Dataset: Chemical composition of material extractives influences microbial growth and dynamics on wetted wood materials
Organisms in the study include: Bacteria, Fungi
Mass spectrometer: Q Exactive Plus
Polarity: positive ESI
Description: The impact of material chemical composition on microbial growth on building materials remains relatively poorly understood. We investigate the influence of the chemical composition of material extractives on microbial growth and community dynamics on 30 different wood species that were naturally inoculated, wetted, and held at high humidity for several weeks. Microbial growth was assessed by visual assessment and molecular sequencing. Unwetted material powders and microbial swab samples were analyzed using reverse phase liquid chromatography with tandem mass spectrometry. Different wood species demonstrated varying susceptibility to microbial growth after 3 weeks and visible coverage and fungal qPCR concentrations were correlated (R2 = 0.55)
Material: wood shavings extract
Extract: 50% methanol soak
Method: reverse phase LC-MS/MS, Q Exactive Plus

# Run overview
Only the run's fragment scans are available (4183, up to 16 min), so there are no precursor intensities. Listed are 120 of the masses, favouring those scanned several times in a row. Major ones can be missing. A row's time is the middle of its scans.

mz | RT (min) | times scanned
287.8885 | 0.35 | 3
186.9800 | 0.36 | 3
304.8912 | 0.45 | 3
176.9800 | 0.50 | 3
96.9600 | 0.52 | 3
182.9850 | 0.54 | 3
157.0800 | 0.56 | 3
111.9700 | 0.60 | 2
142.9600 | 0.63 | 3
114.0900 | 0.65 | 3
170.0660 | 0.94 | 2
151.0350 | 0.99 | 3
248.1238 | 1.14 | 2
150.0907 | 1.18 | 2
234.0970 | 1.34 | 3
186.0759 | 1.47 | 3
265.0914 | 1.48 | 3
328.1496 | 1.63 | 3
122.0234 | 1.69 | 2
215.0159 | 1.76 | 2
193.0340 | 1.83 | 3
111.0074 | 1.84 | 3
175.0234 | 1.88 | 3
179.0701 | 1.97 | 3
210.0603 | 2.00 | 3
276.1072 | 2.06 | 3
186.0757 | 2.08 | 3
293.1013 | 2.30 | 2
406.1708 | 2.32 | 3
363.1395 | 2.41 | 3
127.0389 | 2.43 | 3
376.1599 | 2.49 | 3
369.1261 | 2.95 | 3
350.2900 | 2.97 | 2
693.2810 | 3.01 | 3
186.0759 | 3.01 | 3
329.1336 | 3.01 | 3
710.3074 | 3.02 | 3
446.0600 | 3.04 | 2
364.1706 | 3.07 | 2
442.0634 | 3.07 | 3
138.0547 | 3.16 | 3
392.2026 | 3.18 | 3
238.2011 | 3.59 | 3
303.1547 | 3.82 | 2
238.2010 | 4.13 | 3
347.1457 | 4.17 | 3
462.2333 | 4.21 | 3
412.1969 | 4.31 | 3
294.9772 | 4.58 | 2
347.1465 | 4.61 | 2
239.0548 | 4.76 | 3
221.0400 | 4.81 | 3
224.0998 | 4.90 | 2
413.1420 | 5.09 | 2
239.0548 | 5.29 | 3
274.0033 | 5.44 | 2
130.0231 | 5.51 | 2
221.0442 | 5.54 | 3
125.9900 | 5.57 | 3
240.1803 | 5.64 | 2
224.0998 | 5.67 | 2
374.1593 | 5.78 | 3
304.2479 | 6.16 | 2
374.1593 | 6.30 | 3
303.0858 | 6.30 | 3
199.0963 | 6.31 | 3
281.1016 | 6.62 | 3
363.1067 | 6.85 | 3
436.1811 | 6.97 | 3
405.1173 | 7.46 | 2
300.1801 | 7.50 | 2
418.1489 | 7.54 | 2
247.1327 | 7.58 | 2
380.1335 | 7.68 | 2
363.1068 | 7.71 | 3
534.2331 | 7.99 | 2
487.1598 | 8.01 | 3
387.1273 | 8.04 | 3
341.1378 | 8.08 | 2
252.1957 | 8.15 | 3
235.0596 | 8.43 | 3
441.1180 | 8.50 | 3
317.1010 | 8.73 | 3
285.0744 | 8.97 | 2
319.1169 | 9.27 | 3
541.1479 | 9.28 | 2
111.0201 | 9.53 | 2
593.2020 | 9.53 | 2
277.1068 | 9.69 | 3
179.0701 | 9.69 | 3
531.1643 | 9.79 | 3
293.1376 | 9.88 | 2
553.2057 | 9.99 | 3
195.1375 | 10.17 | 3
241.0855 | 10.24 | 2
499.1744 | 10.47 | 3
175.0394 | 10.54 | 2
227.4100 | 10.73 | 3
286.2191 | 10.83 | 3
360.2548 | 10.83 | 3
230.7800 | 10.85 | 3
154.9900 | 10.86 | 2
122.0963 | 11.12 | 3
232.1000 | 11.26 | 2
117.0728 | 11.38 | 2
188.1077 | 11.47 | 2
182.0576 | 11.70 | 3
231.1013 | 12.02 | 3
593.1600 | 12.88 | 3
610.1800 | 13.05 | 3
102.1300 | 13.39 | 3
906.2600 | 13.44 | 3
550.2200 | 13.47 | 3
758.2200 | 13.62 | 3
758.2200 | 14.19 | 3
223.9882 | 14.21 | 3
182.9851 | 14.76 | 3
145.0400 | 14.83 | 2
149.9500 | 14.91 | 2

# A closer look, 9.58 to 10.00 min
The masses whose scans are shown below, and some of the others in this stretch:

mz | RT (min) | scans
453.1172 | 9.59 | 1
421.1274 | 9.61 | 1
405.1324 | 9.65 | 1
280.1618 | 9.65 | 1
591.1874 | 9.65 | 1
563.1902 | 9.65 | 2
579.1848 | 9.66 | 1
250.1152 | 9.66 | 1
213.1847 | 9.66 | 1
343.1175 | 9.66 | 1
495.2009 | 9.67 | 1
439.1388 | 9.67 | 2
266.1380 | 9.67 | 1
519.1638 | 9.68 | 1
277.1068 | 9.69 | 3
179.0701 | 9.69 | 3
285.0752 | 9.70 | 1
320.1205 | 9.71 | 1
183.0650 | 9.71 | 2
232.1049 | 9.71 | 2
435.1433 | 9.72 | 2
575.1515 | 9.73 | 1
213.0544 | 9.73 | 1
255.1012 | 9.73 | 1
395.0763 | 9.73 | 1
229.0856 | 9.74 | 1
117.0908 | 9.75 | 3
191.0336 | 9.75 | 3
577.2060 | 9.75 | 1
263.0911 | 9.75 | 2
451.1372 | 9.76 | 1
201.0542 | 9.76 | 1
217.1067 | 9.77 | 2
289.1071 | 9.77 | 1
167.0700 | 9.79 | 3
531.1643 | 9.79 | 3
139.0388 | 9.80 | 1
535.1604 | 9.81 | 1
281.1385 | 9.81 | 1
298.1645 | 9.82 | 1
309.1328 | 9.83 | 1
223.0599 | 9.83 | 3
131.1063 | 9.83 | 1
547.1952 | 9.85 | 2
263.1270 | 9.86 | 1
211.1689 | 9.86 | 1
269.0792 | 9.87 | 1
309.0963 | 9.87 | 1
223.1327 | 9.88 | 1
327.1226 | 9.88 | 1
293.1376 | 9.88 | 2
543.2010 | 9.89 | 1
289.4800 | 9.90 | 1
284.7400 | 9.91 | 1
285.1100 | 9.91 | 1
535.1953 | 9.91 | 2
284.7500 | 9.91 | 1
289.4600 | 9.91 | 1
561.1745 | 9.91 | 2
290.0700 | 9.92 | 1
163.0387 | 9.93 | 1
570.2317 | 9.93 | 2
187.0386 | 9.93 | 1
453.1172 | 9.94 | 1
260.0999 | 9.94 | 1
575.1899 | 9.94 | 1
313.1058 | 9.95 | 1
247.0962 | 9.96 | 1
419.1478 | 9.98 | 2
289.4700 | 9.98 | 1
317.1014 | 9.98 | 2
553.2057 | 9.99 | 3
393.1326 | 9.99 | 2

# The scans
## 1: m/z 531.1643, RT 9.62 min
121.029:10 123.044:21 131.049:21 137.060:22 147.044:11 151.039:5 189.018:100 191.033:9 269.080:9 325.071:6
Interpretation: Ranked ion formulas (unconfirmed): C30H27O9+, score 0.17. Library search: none.

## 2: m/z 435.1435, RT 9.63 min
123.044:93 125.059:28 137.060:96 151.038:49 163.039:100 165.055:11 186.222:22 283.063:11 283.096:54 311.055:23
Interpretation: Ion formula probably C25H23O7+. A better scan would help confirm this.
Annotated peaks:
- 311.055 C17H11O6+
- 283.096 C17H15O4+
- 165.055 C9H9O3+
- 163.039 C9H7O3+
- 151.038 C8H7O3+
- 137.060 C8H9O2+
- 125.059 C7H9O2+
- 123.044 C7H7O2+

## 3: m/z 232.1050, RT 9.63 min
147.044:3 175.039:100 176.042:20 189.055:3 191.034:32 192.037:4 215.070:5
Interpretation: Ion formula probably C14H15O3+. The selected precursor is its M+1 isotope peak.

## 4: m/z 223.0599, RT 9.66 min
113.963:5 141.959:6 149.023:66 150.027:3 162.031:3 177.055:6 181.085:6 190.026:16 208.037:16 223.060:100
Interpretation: Ion C11H11O5+, likely [M+H]+ of C11H10O5; structure open.
Annotated peaks:
- 223.060 precursor
- 177.055 C10H9O3+
- 149.023 C8H5O3+

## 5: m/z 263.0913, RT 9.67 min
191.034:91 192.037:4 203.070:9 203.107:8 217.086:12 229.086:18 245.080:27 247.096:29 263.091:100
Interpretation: Ion C14H15O5+, likely [M+H]+ of C14H14O5; structure open.
Structure candidates for C14H14O5 [M+H]+, most likely first:
- Khellactone, CC1(C)Oc2ccc3ccc(=O)oc3c2C(O)C1O (0.25)
- CC1(C)Oc2cc3oc(=O)ccc3cc2C(O)C1O (0.12)
- Rutaretin, CC(C)(O)C1Cc2cc3ccc(=O)oc3c(O)c2O1 (0.09)
- Smyrindiol, CC(C)(O)C1Oc2cc3oc(=O)ccc3cc2C1O (0.06)
- CC1(C)Oc2ccc3c(=O)ccoc3c2C(O)C1O (0.04)
- something else (0.44)
Annotated peaks:
- 263.091 precursor
- 245.080 C14H13O4+
- 217.086 C13H13O3+
- 203.070 C12H11O3+
- 191.034 C10H7O4+

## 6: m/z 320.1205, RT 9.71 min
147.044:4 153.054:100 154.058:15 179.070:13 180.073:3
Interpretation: Ion C17H19O6+, likely [M+H]+ of C17H18O6; structure open. The selected precursor is its M+1 isotope peak.

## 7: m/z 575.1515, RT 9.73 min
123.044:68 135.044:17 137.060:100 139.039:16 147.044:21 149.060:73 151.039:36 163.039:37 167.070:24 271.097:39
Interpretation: Ion formula probably C31H27O11+. Another ion of the same compound would help confirm this.
Annotated peaks:
- 271.097 C16H15O4+
- 167.070 C9H11O3+
- 163.039 C9H7O3+
- 151.039 C8H7O3+
- 149.060 C9H9O2+
- 147.044 C9H7O2+
- 139.039 C7H7O3+
- 137.060 C8H9O2+
- 135.044 C8H7O2+
- 123.044 C7H7O2+

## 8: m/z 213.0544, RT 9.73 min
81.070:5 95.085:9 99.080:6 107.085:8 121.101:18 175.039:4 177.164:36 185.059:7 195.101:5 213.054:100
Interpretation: Ion formula probably C13H9O3+. A better scan would help confirm this.

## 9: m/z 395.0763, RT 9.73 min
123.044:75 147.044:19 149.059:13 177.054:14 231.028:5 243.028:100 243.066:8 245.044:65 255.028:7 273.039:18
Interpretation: Ion C21H15O8+, likely [M+H]+ of C21H14O8; structure open.
Structure candidates for C21H14O8 [M+H]+, most likely first:
- O=C1c2c(O)cc3oc4cc(O)c(O)cc4c3c2OC1Cc1ccc(O)c(O)c1 (0.06)
- O=C1c2c(cc3oc4cc(O)c(O)cc4c3c2O)OC1Cc1ccc(O)c(O)c1 (0.04)
- something else (0.90)
Annotated peaks:
- 273.039 C14H9O6+
- 245.044 C13H9O5+
- 243.066 C14H11O4+
- 243.028 C13H7O5+
- 231.028 C12H7O5+
- 177.054 C10H9O3+
- 149.059 C9H9O2+
- 147.044 C9H7O2+
- 123.044 C7H7O2+

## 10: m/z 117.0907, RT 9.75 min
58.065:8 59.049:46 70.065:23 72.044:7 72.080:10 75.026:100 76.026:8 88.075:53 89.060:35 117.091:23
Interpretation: Mass differences fit C2H4 to 89.060. By mass alone: 89.060 C4H9O2+, 88.075 C4H10NO+, 72.080 C4H10N+, 72.044 C3H6NO+, 70.065 C4H8N+, 59.049 C3H7O+, 58.065 C3H8N+. Possible markers: 89.060 (polyethylene glycol unit), 70.065 (proline immonium). Formula: undetermined. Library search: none.

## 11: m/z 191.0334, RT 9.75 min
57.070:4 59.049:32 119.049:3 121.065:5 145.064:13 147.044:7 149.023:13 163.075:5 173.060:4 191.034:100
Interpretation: Ion C10H7O4+, likely [M+H]+ of C10H6O4; structure open.

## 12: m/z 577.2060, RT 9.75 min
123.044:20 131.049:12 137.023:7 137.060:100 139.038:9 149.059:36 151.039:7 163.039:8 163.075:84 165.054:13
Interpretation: Ion formula probably C32H33O10+. Another ion of the same compound would help confirm this.
Annotated peaks:
- 165.054 C9H9O3+
- 163.075 C10H11O2+
- 163.039 C9H7O3+
- 151.039 C8H7O3+
- 149.059 C9H9O2+
- 139.038 C7H7O3+
- 137.060 C8H9O2+
- 137.023 C7H5O3+
- 131.049 C9H7O+
- 123.044 C7H7O2+

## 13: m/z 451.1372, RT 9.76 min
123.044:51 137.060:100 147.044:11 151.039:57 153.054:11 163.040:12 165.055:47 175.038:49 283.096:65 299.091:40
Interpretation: Ranked ion formulas (unconfirmed): C25H23O8+, score 0.17. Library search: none.

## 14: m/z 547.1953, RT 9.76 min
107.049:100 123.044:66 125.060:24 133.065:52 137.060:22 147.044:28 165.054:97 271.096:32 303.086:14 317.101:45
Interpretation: Ranked ion formulas (unconfirmed): C31H31O9+, score 0.13. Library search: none.

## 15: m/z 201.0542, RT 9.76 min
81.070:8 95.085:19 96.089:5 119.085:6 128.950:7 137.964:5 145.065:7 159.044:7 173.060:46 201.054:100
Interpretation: Ion formula probably C12H9O3+.

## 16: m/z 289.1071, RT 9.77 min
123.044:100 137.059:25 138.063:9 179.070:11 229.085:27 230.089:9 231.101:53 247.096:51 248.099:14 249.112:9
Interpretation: Ion C16H17O5+, likely [M+H]+ of C16H16O5; structure open.
Annotated peaks:
- 247.096 C14H15O4+
- 231.101 C14H15O3+
- 229.085 C14H13O3+
- 179.070 C10H11O3+
- 137.059 C8H9O2+
- 123.044 C7H7O2+

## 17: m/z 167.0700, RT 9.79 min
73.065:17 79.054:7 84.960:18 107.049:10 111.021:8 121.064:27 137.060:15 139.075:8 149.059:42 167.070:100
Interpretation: Ion C9H11O3+, likely [M+H]+ of C9H10O3; structure open.
Annotated peaks:
- 167.070 precursor
- 149.059 C9H9O2+
- 139.075 C8H11O2+
- 137.060 C8H9O2+
- 121.064 C8H9O+
- 107.049 C7H7O+
- 79.054 C6H7+

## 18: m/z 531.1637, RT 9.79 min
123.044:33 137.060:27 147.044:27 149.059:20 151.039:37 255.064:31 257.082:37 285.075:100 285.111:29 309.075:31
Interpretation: Ranked ion formulas (unconfirmed): C30H27O9+, score 0.19. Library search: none.

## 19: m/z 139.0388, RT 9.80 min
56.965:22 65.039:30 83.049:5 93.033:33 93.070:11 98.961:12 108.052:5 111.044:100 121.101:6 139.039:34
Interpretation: [M+H]+ of C7H6O3; a weak lead is 3,4-Dihydroxybenzaldehyde, O=Cc1ccc(O)c(O)c1 or something close to it.
Structure candidates for C7H6O3 [M+H]+, most likely first:
- 3,4-Dihydroxybenzaldehyde, O=Cc1ccc(O)c(O)c1 (0.30)
- 2,3-Dihydroxybenzaldehyde, O=Cc1cccc(O)c1O (0.06)
- 2,5-Dihydroxybenzaldehyde, O=Cc1cc(O)ccc1O (0.04)
- something else (0.60)
Annotated peaks:
- 139.039 precursor
- 111.044 C6H7O2+
- 93.033 C6H5O+
- 83.049 C5H7O+
- 65.039 C5H5+

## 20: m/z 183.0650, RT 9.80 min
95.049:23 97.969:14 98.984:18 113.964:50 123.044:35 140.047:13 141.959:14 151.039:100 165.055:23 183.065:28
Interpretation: Ion C9H11O4+, likely [M+H]+ of C9H10O4; structure open.
Structure candidates for C9H10O4 [M+H]+, most likely first:
- Syringaldehyde, COc1cc(C=O)cc(OC)c1O (0.30)
- something else (0.70)
Annotated peaks:
- 183.065 precursor
- 165.055 C9H9O3+
- 151.039 C8H7O3+
- 123.044 C7H7O2+
- 95.049 C6H7O+

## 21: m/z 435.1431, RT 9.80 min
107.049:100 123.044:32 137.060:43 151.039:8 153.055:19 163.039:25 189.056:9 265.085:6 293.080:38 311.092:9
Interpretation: Ion formula probably C25H23O7+.
Annotated peaks:
- 311.092 C18H15O5+
- 293.080 C18H13O4+
- 265.085 C17H13O3+
- 189.056 C11H9O3+
- 163.039 C9H7O3+
- 153.055 C8H9O3+
- 151.039 C8H7O3+
- 137.060 C8H9O2+
- 123.044 C7H7O2+
- 107.049 C7H7O+

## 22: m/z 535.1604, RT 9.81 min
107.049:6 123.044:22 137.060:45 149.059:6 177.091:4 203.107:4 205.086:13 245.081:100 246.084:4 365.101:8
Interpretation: Ranked ion formulas (unconfirmed): C29H27O10+, score 0.20. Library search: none.

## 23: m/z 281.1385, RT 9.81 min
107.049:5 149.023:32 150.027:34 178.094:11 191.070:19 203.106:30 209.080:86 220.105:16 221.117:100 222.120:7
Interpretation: Composition C15H21O5+; not identified further.
Annotated peaks:
- 221.117 C13H17O3+
- 209.080 C11H13O4+
- 203.106 C13H15O2+
- 191.070 C11H11O3+
- 149.023 C8H5O3+
- 107.049 C7H7O+

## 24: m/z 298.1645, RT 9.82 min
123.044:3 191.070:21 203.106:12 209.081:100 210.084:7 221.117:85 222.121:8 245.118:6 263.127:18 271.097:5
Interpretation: Ion formula probably C15H24NO5+.
Annotated peaks:
- 263.127 C15H19O4+
- 245.118 C15H17O3+
- 221.117 C13H17O3+
- 209.081 C11H13O4+
- 203.106 C13H15O2+

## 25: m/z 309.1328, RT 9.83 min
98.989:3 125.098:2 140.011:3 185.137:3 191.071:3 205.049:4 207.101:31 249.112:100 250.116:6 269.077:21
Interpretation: Mass differences fit C2H4O2 to 249.112. Ranked ion formulas (unconfirmed): C16H21O6+, score 0.77. The first would be C16H20O6 as [M+H]+. Under C16H21O6+: peaks explained: 249.112 C14H17O4+, 207.101 C12H15O3+, 205.049 C11H9O4+. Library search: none.

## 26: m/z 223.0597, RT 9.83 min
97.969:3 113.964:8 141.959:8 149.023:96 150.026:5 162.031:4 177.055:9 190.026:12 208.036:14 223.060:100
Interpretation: Ion C11H11O5+, likely [M+H]+ of C11H10O5; structure open.
Structure candidates for C11H10O5 [M+H]+, most likely first:
- ethyl 2-(1,3-benzodioxol-5-yl)-2-oxoacetate, CCOC(=O)C(=O)c1ccc2c(c1)OCO2 (0.05)
- 2-(2-oxopropoxycarbonyl)benzoic acid, CC(=O)COC(=O)c1ccccc1C(=O)O (0.04)
- 2-(oxiran-2-ylmethoxycarbonyl)benzoic acid, O=C(O)c1ccccc1C(=O)OCC1CO1 (0.03)
- something else (0.88)
Annotated peaks:
- 223.060 precursor
- 177.055 C10H9O3+
- 149.023 C8H5O3+

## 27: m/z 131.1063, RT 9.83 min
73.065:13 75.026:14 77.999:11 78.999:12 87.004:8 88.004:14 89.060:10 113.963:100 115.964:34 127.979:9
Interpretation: Ion formula probably C7H15O2+. The call may need more than this one scan. Some main peaks are unassigned, so the spectrum may be mixed.

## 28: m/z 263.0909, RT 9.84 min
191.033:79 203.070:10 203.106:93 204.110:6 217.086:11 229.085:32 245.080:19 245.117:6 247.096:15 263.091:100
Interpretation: Composition C14H15O5+; not identified further. May be an in-source fragment.
Annotated peaks:
- 263.091 precursor
- 245.080 C14H13O4+
- 217.086 C13H13O3+
- 203.070 C12H11O3+
- 191.033 C10H7O4+

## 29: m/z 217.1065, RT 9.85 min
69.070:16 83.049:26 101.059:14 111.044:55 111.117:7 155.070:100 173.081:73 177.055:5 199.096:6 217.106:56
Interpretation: [M+H]+ of C10H16O5; best candidate, uncertain: Lactone G (AA-DEG), O=C1CCCCC(=O)OCCOCCO1.
Structure candidates, most likely first:
- Lactone G (AA-DEG), O=C1CCCCC(=O)OCCOCCO1 as [M+H]+ (0.66)
- bis(2-hydroxyethyl) hexanedioate, O=C(CCCCC(=O)OCCO)OCCO as [M+H-H2O]+ (0.07)
- 6-[2-(2-hydroxyethoxy)ethoxy]-6-oxohexanoic acid, O=C(O)CCCCC(=O)OCCOCCO as [M+H-H2O]+ (0.06)
- something else (0.21)
Annotated peaks:
- 217.106 precursor
- 199.096 C10H15O4+
- 173.081 C8H13O4+
- 155.070 C8H11O3+
- 111.117 C8H15+
- 111.044 C6H7O2+
- 101.059 C5H9O2+
- 83.049 C5H7O+
- 69.070 C5H9+

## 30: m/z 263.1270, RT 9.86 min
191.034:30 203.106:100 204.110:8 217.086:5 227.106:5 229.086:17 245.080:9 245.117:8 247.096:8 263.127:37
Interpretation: Composition C15H19O4+; not identified further.
Annotated peaks:
- 263.127 precursor
- 247.096 C14H15O4+
- 245.117 C15H17O3+
- 229.086 C14H13O3+
- 227.106 C15H15O2+
- 217.086 C13H13O3+
- 203.106 C13H15O2+
- 191.034 C10H7O4+

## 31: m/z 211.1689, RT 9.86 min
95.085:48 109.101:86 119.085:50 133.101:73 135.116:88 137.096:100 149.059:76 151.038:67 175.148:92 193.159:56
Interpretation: Ion C13H23O2+, likely [M+H]+ of C13H22O2; structure open.
Annotated peaks:
- 193.159 C13H21O+
- 175.148 C13H19+
- 137.096 C9H13O+
- 135.116 C10H15+
- 133.101 C10H13+
- 109.101 C8H13+
- 95.085 C7H11+

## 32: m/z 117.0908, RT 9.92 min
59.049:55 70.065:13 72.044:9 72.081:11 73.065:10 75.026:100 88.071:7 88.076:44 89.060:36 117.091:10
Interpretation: Possibly a dimer of the ion at 59.049. Mass differences fit C2H4 to 89.060. By mass alone: 89.060 C4H9O2+, 88.076 C4H10NO+, 72.081 C4H10N+, 72.044 C3H6NO+, 70.065 C4H8N+, 59.049 C3H7O+. Possible markers: 89.060 (polyethylene glycol unit). Formula: undetermined. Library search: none.

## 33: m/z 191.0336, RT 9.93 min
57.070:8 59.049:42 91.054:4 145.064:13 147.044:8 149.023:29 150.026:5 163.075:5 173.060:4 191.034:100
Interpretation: Ion C10H7O4+, likely [M+H]+ of C10H6O4; structure open.

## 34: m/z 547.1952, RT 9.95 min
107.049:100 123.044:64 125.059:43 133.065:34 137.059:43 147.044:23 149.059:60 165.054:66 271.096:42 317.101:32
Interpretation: Ion formula probably C31H31O9+. Another ion of the same compound would help confirm this.
Annotated peaks:
- 317.101 C17H17O6+
- 271.096 C16H15O4+
- 165.054 C9H9O3+
- 149.059 C9H9O2+
- 147.044 C9H7O2+
- 137.059 C8H9O2+
- 133.065 C9H9O+
- 125.059 C7H9O2+
- 123.044 C7H7O2+
- 107.049 C7H7O+

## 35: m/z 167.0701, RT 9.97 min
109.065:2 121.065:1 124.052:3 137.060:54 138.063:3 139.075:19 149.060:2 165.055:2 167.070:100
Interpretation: Composition C9H11O3+; not identified further.
Annotated peaks:
- 167.070 precursor
- 149.060 C9H9O2+
- 139.075 C8H11O2+
- 137.060 C8H9O2+

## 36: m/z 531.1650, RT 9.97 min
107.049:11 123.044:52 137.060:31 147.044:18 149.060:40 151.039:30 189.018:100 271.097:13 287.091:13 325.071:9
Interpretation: Ranked ion formulas (unconfirmed): C30H27O9+, score 0.20. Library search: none.

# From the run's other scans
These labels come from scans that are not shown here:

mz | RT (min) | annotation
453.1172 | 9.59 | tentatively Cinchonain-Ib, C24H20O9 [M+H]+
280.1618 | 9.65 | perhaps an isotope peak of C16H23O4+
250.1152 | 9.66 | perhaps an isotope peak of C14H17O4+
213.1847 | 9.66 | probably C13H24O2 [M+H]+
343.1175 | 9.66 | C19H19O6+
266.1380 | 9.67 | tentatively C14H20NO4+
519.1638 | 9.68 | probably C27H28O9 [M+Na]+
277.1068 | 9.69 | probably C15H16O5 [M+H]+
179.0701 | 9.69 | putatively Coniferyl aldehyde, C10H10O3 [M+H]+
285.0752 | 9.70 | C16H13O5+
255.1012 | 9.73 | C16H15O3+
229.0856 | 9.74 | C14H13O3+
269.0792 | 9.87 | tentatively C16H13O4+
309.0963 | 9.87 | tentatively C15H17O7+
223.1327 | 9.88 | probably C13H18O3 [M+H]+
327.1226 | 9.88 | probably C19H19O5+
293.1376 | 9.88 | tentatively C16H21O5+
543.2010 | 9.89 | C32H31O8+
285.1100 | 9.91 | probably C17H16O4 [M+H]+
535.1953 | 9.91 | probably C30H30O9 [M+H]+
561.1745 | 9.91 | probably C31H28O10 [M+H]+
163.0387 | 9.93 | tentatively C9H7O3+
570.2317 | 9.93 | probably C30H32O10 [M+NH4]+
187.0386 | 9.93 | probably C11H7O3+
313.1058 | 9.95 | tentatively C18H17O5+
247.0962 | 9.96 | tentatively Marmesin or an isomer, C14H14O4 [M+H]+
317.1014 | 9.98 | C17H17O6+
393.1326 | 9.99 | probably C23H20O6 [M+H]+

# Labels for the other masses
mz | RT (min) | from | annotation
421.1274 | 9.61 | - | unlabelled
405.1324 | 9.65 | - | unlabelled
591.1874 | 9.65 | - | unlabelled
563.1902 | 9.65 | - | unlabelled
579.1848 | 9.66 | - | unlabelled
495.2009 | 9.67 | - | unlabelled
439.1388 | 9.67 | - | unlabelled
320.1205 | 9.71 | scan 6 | perhaps an isotope peak of C17H19O6+
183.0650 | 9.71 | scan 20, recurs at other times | probably C9H10O4 [M+H]+ (perhaps background, or a peak's tail)
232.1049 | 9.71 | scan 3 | perhaps an isotope peak of C14H15O3+
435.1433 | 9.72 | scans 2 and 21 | tentatively C25H23O7+
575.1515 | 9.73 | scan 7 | tentatively C31H27O11+
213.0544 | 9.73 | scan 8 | tentatively C13H9O3+
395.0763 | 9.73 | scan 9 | probably C21H14O8 [M+H]+
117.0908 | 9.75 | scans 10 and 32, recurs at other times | unlabelled (perhaps background, or a peak's tail)
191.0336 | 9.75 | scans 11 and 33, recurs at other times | probably C10H6O4 [M+H]+ (perhaps background, or a peak's tail)
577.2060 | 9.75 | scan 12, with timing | probably [2M+H]+ of the molecule that gives 289.1071 (C16H16O5)
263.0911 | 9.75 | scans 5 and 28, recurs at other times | probably C14H14O5 [M+H]+ (perhaps background, or a peak's tail)
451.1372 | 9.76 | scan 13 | unlabelled
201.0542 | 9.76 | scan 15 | tentatively C12H9O3+
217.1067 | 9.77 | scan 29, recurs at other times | tentatively Lactone G (AA-DEG), C10H16O5 [M+H]+, usually a lab contaminant (perhaps background, or a peak's tail)
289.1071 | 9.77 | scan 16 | probably C16H16O5 [M+H]+
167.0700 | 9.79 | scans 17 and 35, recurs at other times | probably C9H10O3 [M+H]+ (perhaps background, or a peak's tail)
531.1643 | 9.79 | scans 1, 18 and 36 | unlabelled
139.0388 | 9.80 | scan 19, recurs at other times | tentatively 3,4-Dihydroxybenzaldehyde or an isomer, C7H6O3 [M+H]+ (perhaps background, or a peak's tail)
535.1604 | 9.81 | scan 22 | unlabelled
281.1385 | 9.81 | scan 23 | C15H21O5+
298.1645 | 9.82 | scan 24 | tentatively C15H24NO5+
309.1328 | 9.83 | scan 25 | unlabelled
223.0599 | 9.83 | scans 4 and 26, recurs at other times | probably C11H10O5 [M+H]+ (perhaps background, or a peak's tail)
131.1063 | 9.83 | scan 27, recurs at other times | tentatively C7H15O2+ (the spectrum may be mixed) (perhaps background, or a peak's tail)
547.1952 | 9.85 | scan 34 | tentatively C31H31O9+
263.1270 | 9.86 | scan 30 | C15H19O4+
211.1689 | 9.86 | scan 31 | probably C13H22O2 [M+H]+
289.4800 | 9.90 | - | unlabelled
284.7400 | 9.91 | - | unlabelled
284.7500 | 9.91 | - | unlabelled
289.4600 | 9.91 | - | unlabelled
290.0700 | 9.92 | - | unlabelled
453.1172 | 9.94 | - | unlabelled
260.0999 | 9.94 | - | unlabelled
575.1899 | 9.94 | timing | probably [M+Na]+ of the molecule that gives 570.2317 (C30H32O10)
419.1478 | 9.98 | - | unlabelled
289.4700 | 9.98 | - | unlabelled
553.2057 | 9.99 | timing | probably [M+H]+ of the molecule that gives 570.2317 (C30H32O10)

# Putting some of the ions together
- At 9.77 min, 2 masses probably come from one molecule, C16H16O5: 289.1071 [M+H]+ and 577.2060 [2M+H]+.
- At 9.93 min, 3 masses probably come from one molecule, C30H32O10: 570.2317 [M+NH4]+, 553.2057 [M+H]+ and 575.1899 [M+Na]+.